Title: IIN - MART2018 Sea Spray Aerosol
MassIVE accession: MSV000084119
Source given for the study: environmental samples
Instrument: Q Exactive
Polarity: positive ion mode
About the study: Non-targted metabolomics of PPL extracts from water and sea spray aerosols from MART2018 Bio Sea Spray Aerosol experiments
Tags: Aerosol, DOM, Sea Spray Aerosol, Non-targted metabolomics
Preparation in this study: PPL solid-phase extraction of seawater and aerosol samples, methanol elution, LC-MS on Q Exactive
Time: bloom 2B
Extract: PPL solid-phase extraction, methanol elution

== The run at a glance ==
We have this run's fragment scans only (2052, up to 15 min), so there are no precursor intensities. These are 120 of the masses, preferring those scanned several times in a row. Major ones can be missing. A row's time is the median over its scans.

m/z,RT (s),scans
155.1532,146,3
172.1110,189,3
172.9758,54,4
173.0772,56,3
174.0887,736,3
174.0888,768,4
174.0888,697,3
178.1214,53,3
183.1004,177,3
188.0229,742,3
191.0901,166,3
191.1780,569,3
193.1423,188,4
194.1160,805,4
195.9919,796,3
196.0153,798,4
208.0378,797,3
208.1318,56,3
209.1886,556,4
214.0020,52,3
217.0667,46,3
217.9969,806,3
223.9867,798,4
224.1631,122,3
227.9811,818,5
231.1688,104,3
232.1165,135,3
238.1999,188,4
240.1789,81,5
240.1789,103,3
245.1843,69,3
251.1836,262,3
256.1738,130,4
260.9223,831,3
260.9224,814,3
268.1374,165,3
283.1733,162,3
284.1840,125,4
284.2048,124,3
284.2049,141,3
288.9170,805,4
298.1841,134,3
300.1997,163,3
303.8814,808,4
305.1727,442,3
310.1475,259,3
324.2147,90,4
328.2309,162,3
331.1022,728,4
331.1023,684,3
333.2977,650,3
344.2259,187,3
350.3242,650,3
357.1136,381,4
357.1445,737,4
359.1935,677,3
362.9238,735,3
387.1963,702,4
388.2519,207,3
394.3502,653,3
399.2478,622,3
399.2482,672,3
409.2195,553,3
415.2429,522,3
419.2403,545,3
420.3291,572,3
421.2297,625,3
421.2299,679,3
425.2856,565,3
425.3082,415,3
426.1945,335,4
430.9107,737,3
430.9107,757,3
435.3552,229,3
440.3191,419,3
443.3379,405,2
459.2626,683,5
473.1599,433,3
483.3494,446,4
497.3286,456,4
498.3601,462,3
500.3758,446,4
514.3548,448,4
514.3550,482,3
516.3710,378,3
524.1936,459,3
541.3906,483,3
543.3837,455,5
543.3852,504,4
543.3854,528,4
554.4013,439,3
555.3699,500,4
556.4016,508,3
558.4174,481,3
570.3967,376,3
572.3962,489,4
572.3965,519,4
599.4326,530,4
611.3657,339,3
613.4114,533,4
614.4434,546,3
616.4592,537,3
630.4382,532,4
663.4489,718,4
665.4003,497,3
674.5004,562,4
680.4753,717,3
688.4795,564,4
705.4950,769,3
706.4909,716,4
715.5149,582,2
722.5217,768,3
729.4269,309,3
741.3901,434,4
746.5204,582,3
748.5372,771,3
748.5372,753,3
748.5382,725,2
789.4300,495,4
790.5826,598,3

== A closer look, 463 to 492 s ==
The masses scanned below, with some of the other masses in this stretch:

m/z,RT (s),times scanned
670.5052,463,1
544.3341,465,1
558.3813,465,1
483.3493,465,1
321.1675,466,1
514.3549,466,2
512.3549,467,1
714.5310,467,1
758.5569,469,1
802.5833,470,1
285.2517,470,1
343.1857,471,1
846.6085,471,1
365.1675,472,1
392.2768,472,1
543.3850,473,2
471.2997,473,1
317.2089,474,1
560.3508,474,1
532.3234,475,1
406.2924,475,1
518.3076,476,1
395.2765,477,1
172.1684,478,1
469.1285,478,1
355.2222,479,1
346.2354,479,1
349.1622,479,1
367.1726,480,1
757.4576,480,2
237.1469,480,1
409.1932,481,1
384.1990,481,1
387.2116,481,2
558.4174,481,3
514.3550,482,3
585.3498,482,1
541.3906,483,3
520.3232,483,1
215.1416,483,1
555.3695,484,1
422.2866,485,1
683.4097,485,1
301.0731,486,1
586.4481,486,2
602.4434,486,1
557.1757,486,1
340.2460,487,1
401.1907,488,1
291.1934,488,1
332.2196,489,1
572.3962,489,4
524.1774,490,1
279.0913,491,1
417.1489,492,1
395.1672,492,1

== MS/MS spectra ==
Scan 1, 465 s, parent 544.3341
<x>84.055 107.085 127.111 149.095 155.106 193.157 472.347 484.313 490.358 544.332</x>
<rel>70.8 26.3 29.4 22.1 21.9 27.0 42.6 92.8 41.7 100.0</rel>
Losses from the precursor: C2H4O2 to 484.313. By mass alone: 155.106 C9H15O2+, 149.095 C10H13O+, 127.111 C8H15O+, 107.085 C8H11+, 84.055 C3H6N3+. No confident formula. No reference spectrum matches.

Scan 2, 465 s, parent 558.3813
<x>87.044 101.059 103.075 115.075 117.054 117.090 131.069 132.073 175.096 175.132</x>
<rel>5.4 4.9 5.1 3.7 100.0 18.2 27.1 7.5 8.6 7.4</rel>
Likely formula C26H52O11 ([M+NH4]+, ion C26H56NO11+). Confidence 0.97.
Structure candidates for C26H52O11 [M+NH4]+, most likely first:
CC(O)COC(C)COC(C)COC(C)COC(C)COC(C)COC(C)COC(C)COCC(=O)O (in silico): 0.09
CC(CO)OCC(C)OCC(C)OCC(C)OCC(C)OCC(C)OCC(C)OCC(C)OCC(=O)O (in silico): 0.03
something else: 0.88
Assigned peaks:
175.132 = C9H19O3+
175.096 = C8H15O4+
131.069 = C6H11O3+
117.090 = C6H13O2+
117.054 = C5H9O3+
103.075 = C5H11O2+
101.059 = C5H9O2+
87.044 = C4H7O2+

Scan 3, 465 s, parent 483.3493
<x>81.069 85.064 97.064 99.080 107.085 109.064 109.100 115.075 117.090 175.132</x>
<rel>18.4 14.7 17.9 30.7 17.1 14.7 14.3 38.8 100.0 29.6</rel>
Likely PPG (8), CC(O)COC(C)COC(C)COC(C)COC(C)COC(C)COC(C)COC(C)CO or a close isomer (C24H50O9, [M+H]+). Confidence 0.86. Likely class: Organooxygen compounds.
Structure candidates for C24H50O9 [M+H]+, most likely first:
PPG (8), CC(O)COC(C)COC(C)COC(C)COC(C)COC(C)COC(C)COC(C)CO: 0.31
CC(O)COC(C)COC(C)COC(C)COCC(C)OCC(C)OCC(C)OCC(C)O: 0.06
something else: 0.63
Assigned peaks:
175.132 = C9H19O3+
117.090 = C6H13O2+
115.075 = C6H11O2+
109.100 = C8H13+
109.064 = C7H9O+
107.085 = C8H11+
99.080 = C6H11O+
97.064 = C6H9O+
85.064 = C5H9O+
81.069 = C6H9+

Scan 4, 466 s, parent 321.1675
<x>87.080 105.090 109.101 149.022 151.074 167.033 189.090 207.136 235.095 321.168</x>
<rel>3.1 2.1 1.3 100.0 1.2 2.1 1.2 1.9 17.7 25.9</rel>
Best ion formula, uncertain: C18H25O5+. Confidence 0.83.
Structure candidates, most likely first:
bis(3-hydroxy-2,2-dimethylpropyl) benzene-1,2-dicarboxylate, CC(C)(CO)COC(=O)c1ccccc1C(=O)OCC(C)(C)CO as [M+H-H2O]+: 0.06
O=C1OCCCCCOCCCCCOC(=O)c2ccccc21 as [M+H]+ (in silico): 0.04
something else: 0.90
Assigned peaks:
321.168 = C18H25O5+ precursor
235.095 = C13H15O4+ (C5H10O lost)
149.022 = C8H5O3+

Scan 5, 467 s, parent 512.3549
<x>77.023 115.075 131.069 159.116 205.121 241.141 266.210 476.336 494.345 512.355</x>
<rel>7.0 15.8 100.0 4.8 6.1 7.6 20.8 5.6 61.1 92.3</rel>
Best ion formula, uncertain: C28H50NO7+. Confidence 0.81.
Assigned peaks:
512.355 = C28H50NO7+ precursor
494.345 = C28H48NO6+ (H2O lost)
266.210 = C16H28NO2+
241.141 = C13H21O4+
205.121 = C13H17O2+
159.116 = C12H15+
131.069 = C6H11O3+
115.075 = C6H11O2+
77.023 = C2H5O3+

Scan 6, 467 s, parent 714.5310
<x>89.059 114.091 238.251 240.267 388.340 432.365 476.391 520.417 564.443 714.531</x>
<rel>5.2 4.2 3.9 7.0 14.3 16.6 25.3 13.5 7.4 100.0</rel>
Best ion formula, uncertain: C36H76NO12+. Confidence 0.61.
Structure candidates for C36H75NO12 [M+H]+, most likely first:
CCCCCCCCCCCCN(CCOCCOCCOCCOCCOCCO)CCOCCOCCOCCOCCOCCO (in silico): 0.16
something else: 0.84
Assigned peaks:
714.531 = C36H76NO12+ precursor
564.443 = C30H62NO8+
520.417 = C28H58NO7+
476.391 = C26H54NO6+
432.365 = C24H50NO5+
388.340 = C22H46NO4+
240.267 = C16H34N+
238.251 = C16H32N+
114.091 = C6H12NO+
89.059 = C4H9O2+

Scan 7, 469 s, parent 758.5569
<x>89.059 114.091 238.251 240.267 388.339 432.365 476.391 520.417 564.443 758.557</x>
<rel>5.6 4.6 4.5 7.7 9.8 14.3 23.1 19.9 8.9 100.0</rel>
Best ion formula, uncertain: C38H80NO13+. Confidence 0.58.
Structure candidates for C38H79NO13 [M+H]+, most likely first:
CCCCCCCCCCCCN(CCOCCOCCOCCOCCO)CCOCCOCCOCCOCCOCCOCCOCCO (in silico): 0.09
CCCCCCCCCCCCN(CCOCCOCCOCCOCCOCCO)CCOCCOCCOCCOCCOCCOCCO (in silico): 0.05
something else: 0.86
Assigned peaks:
758.557 = C38H80NO13+ precursor
564.443 = C30H62NO8+
520.417 = C28H58NO7+
476.391 = C26H54NO6+
432.365 = C24H50NO5+
388.339 = C22H46NO4+
240.267 = C16H34N+
238.251 = C16H32N+
114.091 = C6H12NO+
89.059 = C4H9O2+

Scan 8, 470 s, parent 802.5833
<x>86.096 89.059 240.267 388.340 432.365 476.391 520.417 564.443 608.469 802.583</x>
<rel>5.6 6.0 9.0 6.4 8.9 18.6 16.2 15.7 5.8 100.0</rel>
Best ion formula, uncertain: C40H84NO14+. Confidence 0.58.
Assigned peaks:
802.583 = C40H84NO14+ precursor
608.469 = C32H66NO9+
564.443 = C30H62NO8+
520.417 = C28H58NO7+
476.391 = C26H54NO6+
432.365 = C24H50NO5+
388.340 = C22H46NO4+
240.267 = C16H34N+
89.059 = C4H9O2+
86.096 = C5H12N+

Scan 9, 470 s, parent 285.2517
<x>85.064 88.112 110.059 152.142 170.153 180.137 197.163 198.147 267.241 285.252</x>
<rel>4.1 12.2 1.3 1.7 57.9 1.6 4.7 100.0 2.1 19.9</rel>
Tentatively N,N'-dipentylhexanediamide, CCCCCNC(=O)CCCCC(=O)NCCCCC (C16H32N2O2, [M+H]+). Confidence 0.59. Likely class: Fatty Acyls.
Structure candidates for C16H32N2O2 [M+H]+, most likely first:
N,N'-dipentylhexanediamide, CCCCCNC(=O)CCCCC(=O)NCCCCC: 0.59
N,N'-bis(3-methylbutyl)hexanediamide, CC(C)CCNC(=O)CCCCC(=O)NCCC(C)C: 0.06
something else: 0.35
Assigned peaks:
285.252 = C16H33N2O2+ precursor
198.147 = C11H20NO2+ (C5H13N lost)
197.163 = C11H21N2O+ (C5H12O lost)
170.153 = C10H20NO+
88.112 = C5H14N+
85.064 = C5H9O+

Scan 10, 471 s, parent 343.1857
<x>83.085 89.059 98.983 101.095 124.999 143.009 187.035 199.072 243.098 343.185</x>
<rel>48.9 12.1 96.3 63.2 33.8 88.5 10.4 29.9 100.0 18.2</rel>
Likely formula C14H31O7P ([M+H]+, ion C14H32O7P+). Confidence 0.99. Likely class: Organic phosphoric acids and derivatives.
Structure candidates for C14H31O7P [M+H]+, most likely first:
bis(2-butoxyethyl) 2-hydroxyethyl phosphate, CCCCOCCOP(=O)(OCCO)OCCOCCCC: 0.51
CCCCOCCOCCOP(=O)(O)OCCOCCCC (in silico): 0.05
something else: 0.44
Assigned peaks:
343.185 = C14H32O7P+ precursor
243.098 = C8H20O6P+
199.072 = C6H16O5P+
187.035 = C4H12O6P+
143.009 = C2H8O5P+
124.999 = C2H6O4P+
101.095 = C6H13O+
98.983 = H4O4P+
89.059 = C4H9O2+
83.085 = C6H11+

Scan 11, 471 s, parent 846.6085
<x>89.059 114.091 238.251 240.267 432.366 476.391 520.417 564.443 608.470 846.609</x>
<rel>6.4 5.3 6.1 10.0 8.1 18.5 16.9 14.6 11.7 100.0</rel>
Best ion formula, uncertain: C42H88NO15+. Confidence 0.58.
Structure candidates for C42H87NO15 [M+H]+, most likely first:
CCCCCCCCCCCCN(CCOCCOCCOCCOCCOCCOCCO)CCOCCOCCOCCOCCOCCOCCOCCO: 0.41
something else: 0.59
Assigned peaks:
846.609 = C42H88NO15+ precursor
608.470 = C32H66NO9+
564.443 = C30H62NO8+
520.417 = C28H58NO7+
476.391 = C26H54NO6+
432.366 = C24H50NO5+
240.267 = C16H34N+
238.251 = C16H32N+
114.091 = C6H12NO+
89.059 = C4H9O2+

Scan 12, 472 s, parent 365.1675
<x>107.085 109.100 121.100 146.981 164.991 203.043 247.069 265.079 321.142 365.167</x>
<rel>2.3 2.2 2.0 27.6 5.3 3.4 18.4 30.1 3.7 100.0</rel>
Elutes with scan 10, and together they fit one molecule, C14H31O7P, as [M+H]+ there and [M+Na]+ here. [M+Na]+ of C14H31O7P, probably bis(2-butoxyethyl) 2-hydroxyethyl phosphate, CCCCOCCOP(=O)(OCCO)OCCOCCCC. Confidence 0.71. Likely class: Organic phosphoric acids and derivatives.
Structure candidates for C14H31O7P [M+Na]+, most likely first:
bis(2-butoxyethyl) 2-hydroxyethyl phosphate, CCCCOCCOP(=O)(OCCO)OCCOCCCC: 0.71
something else: 0.29
Assigned peaks:
365.167 = C14H31NaO7P+ precursor
321.142 = C12H27NaO6P+ (C2H4O lost)
265.079 = C8H19NaO6P+
247.069 = C8H17NaO5P+
203.043 = C6H13NaO4P+
164.991 = C2H7NaO5P+
146.981 = C2H5NaO4P+
121.100 = C9H13+
109.100 = C8H13+
107.085 = C8H11+

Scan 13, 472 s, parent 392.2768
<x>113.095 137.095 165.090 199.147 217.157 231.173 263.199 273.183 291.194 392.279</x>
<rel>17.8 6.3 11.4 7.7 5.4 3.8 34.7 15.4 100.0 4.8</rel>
Best ion formula, uncertain: C23H38NO4+. Confidence 0.65.
Assigned peaks:
392.279 = C23H38NO4+ precursor
291.194 = C18H27O3+
273.183 = C18H25O2+
263.199 = C17H27O2+
217.157 = C15H21O+
199.147 = C15H19+
165.090 = C10H13O2+
137.095 = C9H13O+
113.095 = C7H13O+

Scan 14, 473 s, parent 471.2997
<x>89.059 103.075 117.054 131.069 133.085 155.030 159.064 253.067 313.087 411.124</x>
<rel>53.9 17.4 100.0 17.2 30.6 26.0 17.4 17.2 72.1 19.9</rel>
By mass alone: 159.064 C7H11O4+, 133.085 C6H13O3+, 131.069 C6H11O3+, 117.054 C5H9O3+, 103.075 C5H11O2+, 89.059 C4H9O2+. Possible markers: 133.085 (polyethylene glycol unit), 89.059 (polyethylene glycol unit). No confident formula. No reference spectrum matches.

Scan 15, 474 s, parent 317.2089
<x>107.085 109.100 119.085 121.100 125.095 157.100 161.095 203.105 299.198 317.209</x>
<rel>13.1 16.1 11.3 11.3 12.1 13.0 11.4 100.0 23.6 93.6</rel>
Composition C20H29O3+; not identified further. Confidence 1.00.
Assigned peaks:
317.209 = C20H29O3+ precursor
299.198 = C20H27O2+ (H2O lost)
203.105 = C13H15O2+
161.095 = C11H13O+
157.100 = C12H13+
125.095 = C8H13O+
121.100 = C9H13+
119.085 = C9H11+
109.100 = C8H13+
107.085 = C8H11+

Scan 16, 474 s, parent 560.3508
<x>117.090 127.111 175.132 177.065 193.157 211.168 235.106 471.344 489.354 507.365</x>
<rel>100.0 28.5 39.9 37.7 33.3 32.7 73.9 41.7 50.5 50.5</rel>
By mass alone: 127.111 C8H15O+, 117.090 C6H13O2+. No confident formula. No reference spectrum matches.

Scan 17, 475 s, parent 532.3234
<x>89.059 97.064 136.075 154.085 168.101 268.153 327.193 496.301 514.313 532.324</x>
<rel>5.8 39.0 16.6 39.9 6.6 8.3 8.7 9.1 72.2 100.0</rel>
Likely formula C30H45NO7 ([M+H]+, ion C30H46NO7+). Confidence 0.85.
Assigned peaks:
532.324 = C30H46NO7+ precursor
514.313 = C30H44NO6+ (H2O lost)
496.301 = C30H42NO5+ (2 H2O lost)
327.193 = C21H27O3+
268.153 = C14H22NO4+
168.101 = C9H14NO2+
154.085 = C8H12NO2+
136.075 = C8H10NO+
97.064 = C6H9O+

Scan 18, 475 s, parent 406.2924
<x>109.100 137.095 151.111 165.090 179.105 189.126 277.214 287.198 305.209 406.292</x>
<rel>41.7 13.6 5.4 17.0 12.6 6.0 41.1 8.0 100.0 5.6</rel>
Composition C24H40NO4+; not identified further. Confidence 0.94.
Assigned peaks:
406.292 = C24H40NO4+ precursor
305.209 = C19H29O3+
287.198 = C19H27O2+
277.214 = C18H29O2+
189.126 = C13H17O+
179.105 = C11H15O2+
165.090 = C10H13O2+
151.111 = C10H15O+
137.095 = C9H13O+
109.100 = C8H13+

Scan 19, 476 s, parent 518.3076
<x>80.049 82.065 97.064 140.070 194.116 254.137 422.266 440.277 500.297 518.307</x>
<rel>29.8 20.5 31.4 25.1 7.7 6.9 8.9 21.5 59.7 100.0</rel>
Composition C29H44NO7+; not identified further. Confidence 0.98.
Assigned peaks:
518.307 = C29H44NO7+ precursor
500.297 = C29H42NO6+ (H2O lost)
440.277 = C27H38NO4+ (C2H6O3 lost)
422.266 = C27H36NO3+
254.137 = C13H20NO4+
194.116 = C11H16NO2+
140.070 = C7H10NO2+
97.064 = C6H9O+
82.065 = C5H8N+
80.049 = C5H6N+

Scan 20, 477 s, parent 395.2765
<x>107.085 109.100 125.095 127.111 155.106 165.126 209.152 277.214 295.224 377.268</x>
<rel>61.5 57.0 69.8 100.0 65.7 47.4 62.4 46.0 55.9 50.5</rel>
Composition C23H39O5+; not identified further. Confidence 0.98.
Assigned peaks:
295.224 = C18H31O3+
277.214 = C18H29O2+
209.152 = C13H21O2+
165.126 = C11H17O+
155.106 = C9H15O2+
127.111 = C8H15O+
125.095 = C8H13O+
109.100 = C8H13+
107.085 = C8H11+

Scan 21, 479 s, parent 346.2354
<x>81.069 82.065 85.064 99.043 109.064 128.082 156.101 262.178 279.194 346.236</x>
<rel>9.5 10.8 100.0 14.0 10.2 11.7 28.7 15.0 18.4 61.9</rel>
Likely formula C21H31NO3 ([M+H]+, ion C21H32NO3+). Confidence 0.72.
Assigned peaks:
346.236 = C21H32NO3+ precursor
279.194 = C17H27O3+ (C4H5N lost)
262.178 = C16H24NO2+ (C5H8O lost)
156.101 = C8H14NO2+
109.064 = C7H9O+
99.043 = C5H7O2+
85.064 = C5H9O+
82.065 = C5H8N+
81.069 = C6H9+

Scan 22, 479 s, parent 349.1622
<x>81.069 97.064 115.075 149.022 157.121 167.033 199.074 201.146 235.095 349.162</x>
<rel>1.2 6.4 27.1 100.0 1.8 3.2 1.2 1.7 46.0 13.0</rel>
Composition C19H25O6+; not identified further. Confidence 0.99.
Assigned peaks:
349.162 = C19H25O6+ precursor
235.095 = C13H15O4+
149.022 = C8H5O3+
115.075 = C6H11O2+
97.064 = C6H9O+

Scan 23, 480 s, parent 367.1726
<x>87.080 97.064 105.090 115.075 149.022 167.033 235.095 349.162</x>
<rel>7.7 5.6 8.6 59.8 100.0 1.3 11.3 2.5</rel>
Likely formula C19H26O7 ([M+H]+, ion C19H27O7+). Confidence 0.95.
Assigned peaks:
235.095 = C13H15O4+
149.022 = C8H5O3+
115.075 = C6H11O2+
105.090 = C5H13O2+
97.064 = C6H9O+
87.080 = C5H11O+

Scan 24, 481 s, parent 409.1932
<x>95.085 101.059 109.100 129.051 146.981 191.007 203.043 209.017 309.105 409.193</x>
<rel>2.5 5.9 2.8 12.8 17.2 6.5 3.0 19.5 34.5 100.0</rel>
Likely formula C16H35O8P ([M+Na]+, ion C16H35NaO8P+). Confidence 0.96. Likely class: Organic phosphoric acids and derivatives.
Structure candidates for C16H35O8P [M+Na]+, most likely first:
CCCCOCCOP(=O)(OCCOCCO)OCCOCCCC (in silico): 0.18
something else: 0.82
Assigned peaks:
409.193 = C16H35NaO8P+ precursor
309.105 = C10H23NaO7P+
209.017 = C4H11NaO6P+
203.043 = C6H13NaO4P+
191.007 = C4H9NaO5P+
146.981 = C2H5NaO4P+
129.051 = C4H10NaO3+
109.100 = C8H13+
101.059 = C5H9O2+
95.085 = C7H11+

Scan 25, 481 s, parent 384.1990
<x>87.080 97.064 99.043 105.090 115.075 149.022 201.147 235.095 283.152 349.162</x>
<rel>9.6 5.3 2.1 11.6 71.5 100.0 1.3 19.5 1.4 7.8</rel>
Appears at about the same time as scan 23, and together they fit one molecule, C19H26O7, as [M+H]+ there and [M+NH4]+ here. So this ion is probably C19H30NO7+.
Assigned peaks:
349.162 = C19H25O6+ (H2O + NH3 lost)
235.095 = C13H15O4+
149.022 = C8H5O3+
115.075 = C6H11O2+
105.090 = C5H13O2+
97.064 = C6H9O+
87.080 = C5H11O+

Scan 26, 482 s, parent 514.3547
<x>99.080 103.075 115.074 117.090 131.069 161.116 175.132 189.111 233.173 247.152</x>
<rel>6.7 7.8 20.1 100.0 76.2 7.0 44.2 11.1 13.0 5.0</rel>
Likely formula C24H48O10 ([M+NH4]+, ion C24H52NO10+). Confidence 0.97.
Structure candidates for C24H48O10 [M+NH4]+, most likely first:
CC(O)COC(C)COC(C)COC(C)COC(C)COC(C)COC(C)COC(C)C(=O)O (in silico): 0.12
CC(O)COC(C)COC(C)COC(C)C(=O)OC(C)COC(C)COC(C)COC(C)CO: 0.07
CC(O)COC(C)COC(C)COC(C)COC(C)COC(C)COC(C)COCCC(=O)O: 0.05
something else: 0.76
Assigned peaks:
247.152 = C12H23O5+
233.173 = C12H25O4+
189.111 = C9H17O4+
175.132 = C9H19O3+
161.116 = C8H17O3+
131.069 = C6H11O3+
117.090 = C6H13O2+
115.074 = C6H11O2+
103.075 = C5H11O2+
99.080 = C6H11O+

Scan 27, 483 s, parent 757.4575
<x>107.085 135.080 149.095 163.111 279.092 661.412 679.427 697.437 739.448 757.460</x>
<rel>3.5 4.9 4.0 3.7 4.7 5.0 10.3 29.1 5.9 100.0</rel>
Likely formula C42H64N2O10 ([M+H]+, ion C42H65N2O10+). Confidence 0.73.
Assigned peaks:
757.460 = C42H65N2O10+ precursor
739.448 = C42H63N2O9+ (H2O lost)
697.437 = C40H61N2O8+ (C2H4O2 lost)
679.427 = C40H59N2O7+ (C2H6O3 lost)
661.412 = C37H59NO9+•
163.111 = C11H15O+
149.095 = C10H13O+
135.080 = C9H11O+
107.085 = C8H11+

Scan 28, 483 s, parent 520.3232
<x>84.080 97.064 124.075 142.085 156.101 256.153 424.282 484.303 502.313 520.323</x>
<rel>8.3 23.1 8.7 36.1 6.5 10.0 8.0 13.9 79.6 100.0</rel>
Composition C29H46NO7+; not identified further. Confidence 0.93.
Assigned peaks:
520.323 = C29H46NO7+ precursor
502.313 = C29H44NO6+ (H2O lost)
484.303 = C29H42NO5+ (2 H2O lost)
424.282 = C27H38NO3+
256.153 = C13H22NO4+
156.101 = C8H14NO2+
142.085 = C7H12NO2+
124.075 = C7H10NO+
97.064 = C6H9O+
84.080 = C5H10N+

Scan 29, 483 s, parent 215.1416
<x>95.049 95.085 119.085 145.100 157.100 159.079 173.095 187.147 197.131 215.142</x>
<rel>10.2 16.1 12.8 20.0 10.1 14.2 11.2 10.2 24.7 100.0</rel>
Composition C15H19O+; not identified further. Confidence 1.00. Likely class: Prenol lipids.
Assigned peaks:
215.142 = C15H19O+ precursor
197.131 = C15H17+ (H2O lost)
187.147 = C14H19+ (CO lost)
173.095 = C12H13O+ (C3H6 lost)
159.079 = C11H11O+ (C4H8 lost)
157.100 = C12H13+ (C3H6O lost)
145.100 = C11H13+ (C4H6O lost)
119.085 = C9H11+ (C6H8O lost)
95.085 = C7H11+
95.049 = C6H7O+

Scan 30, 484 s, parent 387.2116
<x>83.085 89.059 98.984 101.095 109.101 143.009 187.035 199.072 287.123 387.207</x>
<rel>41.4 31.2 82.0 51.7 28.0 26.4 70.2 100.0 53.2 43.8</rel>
Appears at about the same time as scan 24, and together they fit one molecule, C16H35O8P, as [M+Na]+ there and [M+H]+ here. That would make the ion C16H36O8P+.
Structure candidates for C16H35O8P [M+H]+, most likely first:
CCCCOCCOP(=O)(OCCOCCO)OCCOCCCC (in silico): 0.15
something else: 0.85
Assigned peaks:
387.207 = C16H36O8P+ precursor
287.123 = C10H24O7P+
199.072 = C6H16O5P+
187.035 = C4H12O6P+
143.009 = C2H8O5P+
109.101 = C8H13+
101.095 = C6H13O+
98.984 = H4O4P+
89.059 = C4H9O2+
83.085 = C6H11+

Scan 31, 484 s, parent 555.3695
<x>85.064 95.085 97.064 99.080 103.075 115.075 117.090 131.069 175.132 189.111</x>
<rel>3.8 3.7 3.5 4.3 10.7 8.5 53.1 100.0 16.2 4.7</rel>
Best ion formula, uncertain: C27H55O11+. Confidence 0.85.
Assigned peaks:
189.111 = C9H17O4+
175.132 = C9H19O3+
131.069 = C6H11O3+
117.090 = C6H13O2+
115.075 = C6H11O2+
103.075 = C5H11O2+
99.080 = C6H11O+

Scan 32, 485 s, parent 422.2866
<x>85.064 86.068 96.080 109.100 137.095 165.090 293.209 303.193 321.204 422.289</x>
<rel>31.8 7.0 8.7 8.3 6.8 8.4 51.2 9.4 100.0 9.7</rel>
Composition C24H40NO5+; not identified further. Confidence 0.96.
Assigned peaks:
422.289 = C24H40NO5+ precursor
321.204 = C19H29O4+
303.193 = C19H27O3+
293.209 = C18H29O3+
165.090 = C10H13O2+
137.095 = C9H13O+
109.100 = C8H13+
96.080 = C6H10N+
85.064 = C5H9O+

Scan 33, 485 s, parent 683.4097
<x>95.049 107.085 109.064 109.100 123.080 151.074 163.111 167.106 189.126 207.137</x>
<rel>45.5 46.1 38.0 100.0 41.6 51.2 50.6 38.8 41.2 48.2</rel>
By mass alone: 167.106 C10H15O2+, 163.111 C11H15O+, 151.074 C9H11O2+, 123.080 C8H11O+, 109.100 C8H13+, 109.064 C7H9O+, 107.085 C8H11+, 95.049 C6H7O+. Formula candidates: C40H59O9+, score 0.27. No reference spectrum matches.

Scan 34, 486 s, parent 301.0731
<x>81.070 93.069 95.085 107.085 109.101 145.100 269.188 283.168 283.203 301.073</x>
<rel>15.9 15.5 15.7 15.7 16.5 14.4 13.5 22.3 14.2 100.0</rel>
Best ion formula, uncertain: C18H15NaOP+. Another ion of the same compound would help confirm this.

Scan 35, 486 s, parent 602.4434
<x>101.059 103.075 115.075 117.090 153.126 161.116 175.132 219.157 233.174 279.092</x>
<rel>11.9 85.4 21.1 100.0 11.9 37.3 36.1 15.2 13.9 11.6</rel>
Likely formula C29H60O11 ([M+NH4]+, ion C29H64NO11+). Confidence 0.95.
Assigned peaks:
233.174 = C12H25O4+
219.157 = C11H23O4+
175.132 = C9H19O3+
161.116 = C8H17O3+
153.126 = C10H17O+
117.090 = C6H13O2+
115.075 = C6H11O2+
103.075 = C5H11O2+
101.059 = C5H9O2+

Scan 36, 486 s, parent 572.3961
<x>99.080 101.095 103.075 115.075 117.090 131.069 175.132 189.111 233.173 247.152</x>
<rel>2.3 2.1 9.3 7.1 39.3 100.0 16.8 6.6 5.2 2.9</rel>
Likely formula C27H54O11 ([M+NH4]+, ion C27H58NO11+). Confidence 0.99. Likely class: Organooxygen compounds.
Structure candidates for C27H54O11 [M+NH4]+, most likely first:
CC(O)COC(C)COC(C)COC(C)COC(C)COC(C)COC(C)COC(C)COC(C)C(=O)O (in silico): 0.21
CC(O)COC(C)COC(C)COC(C)C(=O)OC(C)COC(C)COC(C)COC(C)COC(C)CO: 0.06
CC(O)COC(C)COC(C)COC(C)COC(C)COC(C)COC(C)COC(C)COCCC(=O)O: 0.04
something else: 0.69
Assigned peaks:
233.173 = C12H25O4+
189.111 = C9H17O4+
175.132 = C9H19O3+
131.069 = C6H11O3+
117.090 = C6H13O2+
115.075 = C6H11O2+
103.075 = C5H11O2+

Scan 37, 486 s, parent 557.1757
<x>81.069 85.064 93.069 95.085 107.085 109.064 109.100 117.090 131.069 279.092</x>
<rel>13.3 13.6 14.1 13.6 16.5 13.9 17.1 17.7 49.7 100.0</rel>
The ion at 279.092 would be the monomer if this is a proton-bound dimer. By mass alone: 131.069 C6H11O3+, 117.090 C6H13O2+, 109.100 C8H13+, 109.064 C7H9O+, 107.085 C8H11+, 95.085 C7H11+, 93.069 C7H9+, 85.064 C5H9O+, 81.069 C6H9+. No confident formula. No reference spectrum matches.

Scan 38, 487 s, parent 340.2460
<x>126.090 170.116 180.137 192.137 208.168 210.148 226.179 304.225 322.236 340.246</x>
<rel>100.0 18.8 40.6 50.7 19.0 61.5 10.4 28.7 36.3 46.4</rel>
Likely formula C19H33NO4 ([M+H]+, ion C19H34NO4+). Confidence 0.94.
Assigned peaks:
340.246 = C19H34NO4+ precursor
322.236 = C19H32NO3+ (H2O lost)
304.225 = C19H30NO2+ (2 H2O lost)
226.179 = C13H24NO2+
210.148 = C12H20NO2+
208.168 = C13H22NO+
192.137 = C12H18NO+
180.137 = C11H18NO+
170.116 = C9H16NO2+
126.090 = C7H12NO+

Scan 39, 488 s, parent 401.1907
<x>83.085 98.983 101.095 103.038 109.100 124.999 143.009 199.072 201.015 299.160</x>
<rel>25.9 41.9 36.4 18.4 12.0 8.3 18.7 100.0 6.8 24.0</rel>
Best ion formula, uncertain: C16H34O9P+. Confidence 0.68.
Structure candidates for C16H33O9P [M+H]+, most likely first:
CCCCOCCOP(=O)(OCCOCCCC)OCCOCC(=O)O (in silico): 0.12
something else: 0.88
Assigned peaks:
299.160 = C12H28O6P+
201.015 = C4H10O7P+
199.072 = C6H16O5P+
143.009 = C2H8O5P+
124.999 = C2H6O4P+
109.100 = C8H13+
103.038 = C4H7O3+
101.095 = C6H13O+
98.983 = H4O4P+
83.085 = C6H11+

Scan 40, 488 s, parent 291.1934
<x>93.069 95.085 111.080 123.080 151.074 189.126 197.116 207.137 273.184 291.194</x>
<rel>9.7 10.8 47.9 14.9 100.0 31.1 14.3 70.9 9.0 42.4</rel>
Composition C18H27O3+; not identified further. Confidence 0.99.
Assigned peaks:
291.194 = C18H27O3+ precursor
273.184 = C18H25O2+ (H2O lost)
207.137 = C13H19O2+ (C5H8O lost)
197.116 = C11H17O3+ (C7H10 lost)
189.126 = C13H17O+
151.074 = C9H11O2+
123.080 = C8H11O+
111.080 = C7H11O+
95.085 = C7H11+
93.069 = C7H9+

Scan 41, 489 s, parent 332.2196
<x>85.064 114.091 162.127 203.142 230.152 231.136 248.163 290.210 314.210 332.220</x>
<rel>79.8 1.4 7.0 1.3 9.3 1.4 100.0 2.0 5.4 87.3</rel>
Composition C20H30NO3+; not identified further. Confidence 1.00.
Assigned peaks:
332.220 = C20H30NO3+ precursor
314.210 = C20H28NO2+ (H2O lost)
248.163 = C15H22NO2+ (C5H8O lost)
230.152 = C15H20NO+
162.127 = C11H16N+
85.064 = C5H9O+

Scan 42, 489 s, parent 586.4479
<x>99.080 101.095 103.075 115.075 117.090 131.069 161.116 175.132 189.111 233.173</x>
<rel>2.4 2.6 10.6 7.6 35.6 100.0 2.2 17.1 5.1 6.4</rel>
Likely formula C29H60O10 ([M+NH4]+, ion C29H64NO10+). Confidence 0.84.
Structure candidates for C29H60O10 [M+NH4]+, most likely first:
CCOCC(C)OCC(C)OCC(C)OCC(C)OCC(C)OCC(C)OCC(C)OCC(C)OCC(C)O: 0.35
CCOC(C)COC(C)COC(C)COC(C)COC(C)COC(C)COC(C)COC(C)COC(C)CO: 0.27
something else: 0.38
Assigned peaks:
233.173 = C12H25O4+
189.111 = C9H17O4+
175.132 = C9H19O3+
131.069 = C6H11O3+
117.090 = C6H13O2+
115.075 = C6H11O2+
103.075 = C5H11O2+

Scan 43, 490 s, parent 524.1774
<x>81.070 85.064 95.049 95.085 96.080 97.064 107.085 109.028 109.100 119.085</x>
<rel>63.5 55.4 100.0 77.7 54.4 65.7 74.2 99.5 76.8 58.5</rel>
Formula candidates: C17H34NO17+, score 0.60; C30H26N3O6+, score 0.15. Under C17H34NO17+: assigned ions: 119.085 C9H11+, 109.100 C8H13+, 109.028 C6H5O2+, 107.085 C8H11+, 97.064 C6H9O+, 96.080 C6H10N+, 95.085 C7H11+, 95.049 C6H7O+, 85.064 C5H9O+, 81.070 C6H9+. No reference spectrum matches.

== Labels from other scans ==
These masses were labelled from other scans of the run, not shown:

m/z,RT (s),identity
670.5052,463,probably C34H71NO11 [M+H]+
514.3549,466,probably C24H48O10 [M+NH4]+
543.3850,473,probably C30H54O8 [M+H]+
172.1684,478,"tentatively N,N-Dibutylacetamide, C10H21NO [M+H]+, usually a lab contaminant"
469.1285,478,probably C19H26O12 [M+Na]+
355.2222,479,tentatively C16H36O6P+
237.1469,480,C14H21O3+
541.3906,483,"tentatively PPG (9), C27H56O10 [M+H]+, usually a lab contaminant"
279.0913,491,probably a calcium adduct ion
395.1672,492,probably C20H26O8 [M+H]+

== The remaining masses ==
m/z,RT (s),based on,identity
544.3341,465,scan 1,not assigned
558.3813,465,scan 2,probably C26H52O11 [M+NH4]+
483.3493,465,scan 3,"likely PPG (8) or an isomer, C24H50O9 [M+H]+, usually a lab contaminant"
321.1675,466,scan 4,tentatively C18H25O5+
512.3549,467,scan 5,tentatively C28H50NO7+
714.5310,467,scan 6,tentatively C36H76NO12+
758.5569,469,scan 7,tentatively C38H80NO13+
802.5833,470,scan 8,tentatively C40H84NO14+
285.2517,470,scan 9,"tentatively N,N'-dipentylhexanediamide, C16H32N2O2 [M+H]+, usually a lab contaminant"
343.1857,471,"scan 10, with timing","probably [M+H]+ of the molecule that gives 365.1675 (likely bis(2-butoxyethyl) 2-hydroxyethyl phosphate), usually a lab contaminant"
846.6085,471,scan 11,tentatively C42H88NO15+
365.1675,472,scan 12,"likely bis(2-butoxyethyl) 2-hydroxyethyl phosphate, C14H31O7P [M+Na]+, usually a lab contaminant"
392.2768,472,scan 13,tentatively C23H38NO4+
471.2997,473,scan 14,not assigned
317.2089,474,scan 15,C20H29O3+
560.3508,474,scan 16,not assigned
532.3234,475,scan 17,probably C30H45NO7 [M+H]+
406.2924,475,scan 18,C24H40NO4+
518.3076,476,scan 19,C29H44NO7+
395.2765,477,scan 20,C23H39O5+
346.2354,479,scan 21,probably C21H31NO3 [M+H]+
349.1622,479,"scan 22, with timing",probably [M+H-H2O]+ of the molecule that gives 367.1726 (C19H26O7)
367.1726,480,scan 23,probably C19H26O7 [M+H]+
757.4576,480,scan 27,probably C42H64N2O10 [M+H]+
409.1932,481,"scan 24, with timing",probably [M+Na]+ of the molecule that gives 387.2116 (C16H35O8P)
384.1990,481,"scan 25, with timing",probably [M+NH4]+ of the molecule that gives 367.1726 (C19H26O7)
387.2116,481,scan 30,probably C16H35O8P [M+H]+
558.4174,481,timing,"probably [M+NH4]+ of the molecule that gives 541.3906 (tentatively PPG (9)), usually a lab contaminant"
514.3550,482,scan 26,probably C24H48O10 [M+NH4]+
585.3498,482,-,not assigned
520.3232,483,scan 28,C29H46NO7+
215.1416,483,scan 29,C15H19O+
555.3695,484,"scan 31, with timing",probably [M+H]+ of the molecule that gives 572.3962 (C27H54O11)
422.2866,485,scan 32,C24H40NO5+
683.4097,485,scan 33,not assigned
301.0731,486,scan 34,tentatively C18H15NaOP+
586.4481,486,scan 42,probably C29H60O10 [M+NH4]+
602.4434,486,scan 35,probably C29H60O11 [M+NH4]+
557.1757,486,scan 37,not assigned
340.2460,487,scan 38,probably C19H33NO4 [M+H]+
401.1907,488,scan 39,tentatively C16H34O9P+
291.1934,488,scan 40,C18H27O3+
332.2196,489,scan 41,C20H30NO3+
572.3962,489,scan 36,probably C27H54O11 [M+NH4]+
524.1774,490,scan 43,not assigned
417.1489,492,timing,probably [M+Na]+ of the molecule that gives 395.1672 (C20H26O8)

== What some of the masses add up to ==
- At 472 s, 2 masses probably come from one molecule, likely bis(2-butoxyethyl) 2-hydroxyethyl phosphate (C14H31O7P), usually a lab contaminant: 365.1675 [M+Na]+ and 343.1857 [M+H]+.
- At 480 s, 3 masses probably come from one molecule, C19H26O7: 367.1726 [M+H]+, 384.1990 [M+NH4]+ and 349.1622 [M+H-H2O]+.
- At 481 s, 2 masses probably come from one molecule, C16H35O8P: 387.2116 [M+H]+ and 409.1932 [M+Na]+.
- At 483 s, 2 masses probably come from one molecule, tentatively PPG (9) (C27H56O10), usually a lab contaminant: 541.3906 [M+H]+ and 558.4174 [M+NH4]+.
- At 489 s, 2 masses probably come from one molecule, C27H54O11: 572.3962 [M+NH4]+ and 555.3695 [M+H]+.
- At 492 s, 2 masses probably come from one molecule, C20H26O8: 395.1672 [M+H]+ and 417.1489 [M+Na]+.